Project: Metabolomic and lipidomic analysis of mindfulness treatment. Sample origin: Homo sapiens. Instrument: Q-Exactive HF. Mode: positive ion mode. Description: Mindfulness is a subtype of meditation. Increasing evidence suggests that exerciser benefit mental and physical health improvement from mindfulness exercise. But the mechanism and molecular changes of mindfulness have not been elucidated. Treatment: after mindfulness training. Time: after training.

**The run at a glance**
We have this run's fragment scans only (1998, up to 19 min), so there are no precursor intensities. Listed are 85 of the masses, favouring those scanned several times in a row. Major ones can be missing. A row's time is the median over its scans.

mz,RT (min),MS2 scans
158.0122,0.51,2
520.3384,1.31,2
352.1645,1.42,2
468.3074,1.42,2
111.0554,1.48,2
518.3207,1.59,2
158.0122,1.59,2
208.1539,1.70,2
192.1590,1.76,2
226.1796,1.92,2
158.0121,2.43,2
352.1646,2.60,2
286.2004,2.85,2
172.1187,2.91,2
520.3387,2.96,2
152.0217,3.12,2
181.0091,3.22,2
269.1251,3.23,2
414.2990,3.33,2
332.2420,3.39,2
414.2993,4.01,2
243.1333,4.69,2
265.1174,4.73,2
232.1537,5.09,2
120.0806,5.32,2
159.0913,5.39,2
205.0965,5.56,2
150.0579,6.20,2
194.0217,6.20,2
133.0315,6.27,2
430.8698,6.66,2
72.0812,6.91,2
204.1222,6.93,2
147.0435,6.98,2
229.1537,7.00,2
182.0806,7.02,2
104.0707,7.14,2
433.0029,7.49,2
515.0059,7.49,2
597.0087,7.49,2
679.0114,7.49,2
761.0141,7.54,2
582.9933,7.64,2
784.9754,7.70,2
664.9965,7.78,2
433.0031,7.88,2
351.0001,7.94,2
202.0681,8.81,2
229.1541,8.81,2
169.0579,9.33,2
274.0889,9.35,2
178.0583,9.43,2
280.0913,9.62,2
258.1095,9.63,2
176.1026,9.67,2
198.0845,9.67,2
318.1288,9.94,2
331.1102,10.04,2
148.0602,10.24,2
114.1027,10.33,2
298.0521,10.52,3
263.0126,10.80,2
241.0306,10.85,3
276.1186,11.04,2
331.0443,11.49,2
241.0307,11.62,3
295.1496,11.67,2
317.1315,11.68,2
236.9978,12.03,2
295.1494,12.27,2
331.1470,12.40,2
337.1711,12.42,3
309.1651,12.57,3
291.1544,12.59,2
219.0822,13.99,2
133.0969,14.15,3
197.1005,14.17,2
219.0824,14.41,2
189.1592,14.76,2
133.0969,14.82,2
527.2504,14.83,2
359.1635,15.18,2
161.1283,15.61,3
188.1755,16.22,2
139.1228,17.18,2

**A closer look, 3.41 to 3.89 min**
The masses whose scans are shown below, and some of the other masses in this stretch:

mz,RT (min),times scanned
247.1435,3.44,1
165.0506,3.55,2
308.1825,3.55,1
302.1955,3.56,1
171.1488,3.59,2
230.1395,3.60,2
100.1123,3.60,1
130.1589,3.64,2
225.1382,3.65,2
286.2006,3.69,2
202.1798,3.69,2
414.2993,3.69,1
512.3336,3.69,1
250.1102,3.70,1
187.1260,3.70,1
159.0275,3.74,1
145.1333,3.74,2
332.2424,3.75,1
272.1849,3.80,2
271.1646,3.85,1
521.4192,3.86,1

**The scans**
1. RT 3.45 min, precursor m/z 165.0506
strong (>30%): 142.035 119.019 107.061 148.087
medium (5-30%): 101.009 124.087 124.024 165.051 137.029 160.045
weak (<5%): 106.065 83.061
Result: Reads as magnesium adduct ion (MgC6H9N2O2+).

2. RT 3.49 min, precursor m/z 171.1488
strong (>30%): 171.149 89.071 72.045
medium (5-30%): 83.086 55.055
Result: Ion C9H19N2O+, likely [M+H]+ of C9H18N2O; structure open.
Fragment ions: 171.149: precursor; 89.071: C3H9N2O+ loss of C6H10; 83.086: C6H11+ loss of C3H8N2O; 72.045: C3H6NO+ loss of C6H13N; 55.055: C4H7+
Structure candidates for C9H18N2O [M+H]+, most likely first: 28% 3-Cyclohexyl-1,1-dimethylurea, CN(C)C(=O)NC1CCCCC1; 72% none of these

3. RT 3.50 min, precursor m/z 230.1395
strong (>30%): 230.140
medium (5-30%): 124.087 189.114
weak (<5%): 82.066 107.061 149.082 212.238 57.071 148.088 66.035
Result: Composition C12H16N5+; not identified further.
Fragment ions: 230.140: precursor; 189.114: C10H13N4+ loss of C2H3N; 149.082: C7H9N4+ loss of C5H7N; 148.088: C8H10N3+ loss of C4H6N2; 124.087: C6H10N3+; 107.061: C6H7N2+; 82.066: C5H8N+; 66.035: C4H4N+; 57.071: C4H9+

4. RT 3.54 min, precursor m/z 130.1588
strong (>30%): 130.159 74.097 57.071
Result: Composition C8H20N+; not identified further.
Fragment ions: 130.159: precursor; 74.097: C4H12N+ loss of C4H8; 57.071: C4H9+ loss of C4H11N

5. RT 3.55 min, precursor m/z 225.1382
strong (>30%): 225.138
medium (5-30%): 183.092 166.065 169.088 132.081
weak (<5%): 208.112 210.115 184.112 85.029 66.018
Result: Ion C15H17N2+, likely [M+H]+ of C15H16N2; structure open.
Fragment ions: 225.138: precursor; 210.115: C14H14N2+•; 208.112: C15H14N+ loss of NH3; 184.112: C13H14N+ loss of C2H3N; 183.092: C12H11N2+ loss of C3H6; 166.065: C12H8N+ loss of C3H9N; 132.081: C9H10N+ loss of C6H7N

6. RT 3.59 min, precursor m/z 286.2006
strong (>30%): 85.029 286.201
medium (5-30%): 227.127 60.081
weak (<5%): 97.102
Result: Composition C15H28NO4+; not identified further.
Fragment ions: 286.201: precursor; 227.127: C12H19O4+ loss of C3H9N; 97.102: C7H13+; 85.029: C4H5O2+; 60.081: C3H10N+

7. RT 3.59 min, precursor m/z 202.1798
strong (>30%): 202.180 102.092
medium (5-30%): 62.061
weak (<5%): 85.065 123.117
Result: C11H23NO2, seen as [M+H]+. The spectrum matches 4-Hydroxy-1-(2-hydroxyethyl)-2,2,6,6-tetramethylpiperidine, CC1(C)CC(O)CC(C)(C)N1CCO (MSI level 2).
Fragment ions: 202.180: precursor; 123.117: C9H15+; 102.092: C5H12NO+; 85.065: C5H9O+; 62.061: C2H8NO+

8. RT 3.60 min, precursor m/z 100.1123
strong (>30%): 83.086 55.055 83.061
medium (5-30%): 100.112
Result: Composition C6H14N+; not identified further.
Fragment ions: 100.112: precursor; 83.086: C6H11+ loss of NH3; 55.055: C4H7+ loss of C2H7N

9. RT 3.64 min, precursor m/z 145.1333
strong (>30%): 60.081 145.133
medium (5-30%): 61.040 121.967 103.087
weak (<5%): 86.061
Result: [M+H]+ of C7H16N2O; a weak lead is 1,3-Dipropan-2-ylurea, CC(C)NC(=O)NC(C)C or something close to it.
Fragment ions: 145.133: precursor; 103.087: C4H11N2O+ loss of C3H6; 60.081: C3H10N+ loss of C4H7NO
Structure candidates for C7H16N2O [M+H]+, most likely first: 40% 1,3-Dipropan-2-ylurea, CC(C)NC(=O)NC(C)C; 60% none of these

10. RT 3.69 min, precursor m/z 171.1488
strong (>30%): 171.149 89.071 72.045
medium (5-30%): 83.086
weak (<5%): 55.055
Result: Ion C9H19N2O+, likely [M+H]+ of C9H18N2O; structure open.
Fragment ions: 171.149: precursor; 89.071: C3H9N2O+ loss of C6H10; 83.086: C6H11+ loss of C3H8N2O; 72.045: C3H6NO+ loss of C6H13N; 55.055: C4H7+
Structure candidates for C9H18N2O [M+H]+, most likely first: 28% 3-Cyclohexyl-1,1-dimethylurea, CN(C)C(=O)NC1CCCCC1; 72% none of these

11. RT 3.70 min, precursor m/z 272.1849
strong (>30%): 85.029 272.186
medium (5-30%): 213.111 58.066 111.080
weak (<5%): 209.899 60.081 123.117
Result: acylcarnitine; CAR 7:1; C14H25NO4; [M+H]+. The chain is known only by its carbons and double bonds.
Fragment ions: 272.186: precursor; 111.080: C7H11O+; 85.029: C4H5O2+; 58.066: C3H8N+

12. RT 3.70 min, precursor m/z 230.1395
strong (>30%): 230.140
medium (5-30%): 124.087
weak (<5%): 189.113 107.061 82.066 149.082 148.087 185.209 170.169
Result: Composition C12H16N5+; not identified further.
Fragment ions: 230.140: precursor; 189.113: C10H13N4+ loss of C2H3N; 149.082: C7H9N4+ loss of C5H7N; 148.087: C8H10N3+ loss of C4H6N2; 124.087: C6H10N3+; 107.061: C6H7N2+; 82.066: C5H8N+

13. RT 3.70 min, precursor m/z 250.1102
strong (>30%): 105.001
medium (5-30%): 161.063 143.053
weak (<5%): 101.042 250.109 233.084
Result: Composition C10H20NO4S+; not identified further.
Fragment ions: 250.109: precursor; 161.063: C7H13O2S+ loss of C3H7NO2; 143.053: C7H11OS+; 105.001: C3H5O2S+

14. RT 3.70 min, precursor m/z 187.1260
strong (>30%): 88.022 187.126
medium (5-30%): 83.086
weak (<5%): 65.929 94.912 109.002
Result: Ion C9H19N2S+, likely [M+H]+ of C9H18N2S; structure open.
Fragment ions: 187.126: precursor; 88.022: C3H6NS+ loss of C6H13N; 83.086: C6H11+
Structure candidates for C9H18N2S [M+H]+, most likely first: 22% 3-cyclohexyl-1,1-dimethylthiourea, CN(C)C(=S)NC1CCCCC1; 3% 1-cyclohexyl-3-ethylthiourea, CCNC(=S)NC1CCCCC1; 75% none of these

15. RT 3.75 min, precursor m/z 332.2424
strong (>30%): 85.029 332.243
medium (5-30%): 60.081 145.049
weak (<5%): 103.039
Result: acylcarnitine; CAR 10:0;O; C17H33NO5; [M+H]+. Only the carbons, unsaturation and extra oxygens of the chain are known.
Fragment ions: 332.243: precursor; 145.049: C6H9O4+; 85.029: C4H5O2+; 60.081: C3H10N+

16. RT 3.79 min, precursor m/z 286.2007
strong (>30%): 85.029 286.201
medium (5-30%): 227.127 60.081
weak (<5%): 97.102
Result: Composition C15H28NO4+; not identified further.
Fragment ions: 286.201: precursor; 227.127: C12H19O4+ loss of C3H9N; 97.102: C7H13+; 85.029: C4H5O2+; 60.081: C3H10N+

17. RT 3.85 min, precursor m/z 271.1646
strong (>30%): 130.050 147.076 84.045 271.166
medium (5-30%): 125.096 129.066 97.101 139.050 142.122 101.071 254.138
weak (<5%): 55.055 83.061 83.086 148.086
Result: Ion C13H23N2O4+, likely [M+H]+ of C13H22N2O4; structure open.
Fragment ions: 271.166: precursor; 254.138: C13H20NO4+ loss of NH3; 147.076: C5H11N2O3+; 142.122: C8H16NO+; 139.050: C6H7N2O2+; 130.050: C5H8NO3+; 129.066: C5H9N2O2+; 125.096: C8H13O+; 101.071: C4H9N2O+; 97.101: C7H13+; 84.045: C4H6NO+; 83.061: C4H7N2+; 55.055: C4H7+

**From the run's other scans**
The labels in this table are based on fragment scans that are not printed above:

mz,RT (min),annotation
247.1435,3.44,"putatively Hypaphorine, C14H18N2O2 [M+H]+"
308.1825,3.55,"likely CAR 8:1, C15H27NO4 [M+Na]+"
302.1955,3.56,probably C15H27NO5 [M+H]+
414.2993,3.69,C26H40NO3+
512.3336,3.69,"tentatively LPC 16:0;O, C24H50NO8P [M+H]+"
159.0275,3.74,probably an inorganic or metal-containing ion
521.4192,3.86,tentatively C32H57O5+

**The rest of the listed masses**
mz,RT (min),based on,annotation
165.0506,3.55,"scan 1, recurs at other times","probably a magnesium adduct ion (perhaps background, or a peak's tail)"
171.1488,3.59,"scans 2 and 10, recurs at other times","probably C9H18N2O [M+H]+ (perhaps background, or a peak's tail)"
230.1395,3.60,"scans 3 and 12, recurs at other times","C12H16N5+ (perhaps background, or a peak's tail)"
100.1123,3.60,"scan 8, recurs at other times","C6H14N+ (perhaps background, or a peak's tail)"
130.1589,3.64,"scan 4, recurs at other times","C8H20N+ (perhaps background, or a peak's tail)"
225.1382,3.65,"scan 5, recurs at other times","probably C15H16N2 [M+H]+ (perhaps background, or a peak's tail)"
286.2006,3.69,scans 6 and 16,C15H28NO4+
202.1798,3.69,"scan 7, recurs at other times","putatively 4-Hydroxy-1-(2-hydroxyethyl)-2,2,6,6-tetramethylpiperidine, C11H23NO2 [M+H]+, usually a lab contaminant (perhaps background, or a peak's tail)"
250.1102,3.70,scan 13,C10H20NO4S+
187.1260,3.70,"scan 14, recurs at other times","probably C9H18N2S [M+H]+ (perhaps background, or a peak's tail)"
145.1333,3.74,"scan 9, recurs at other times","tentatively 1,3-Dipropan-2-ylurea or an isomer, C7H16N2O [M+H]+, usually a lab contaminant (perhaps background, or a peak's tail)"
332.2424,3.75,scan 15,"CAR 10:0;O, C17H33NO5 [M+H]+"
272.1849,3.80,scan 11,"CAR 7:1, C14H25NO4 [M+H]+"
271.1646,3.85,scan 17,probably C13H22N2O4 [M+H]+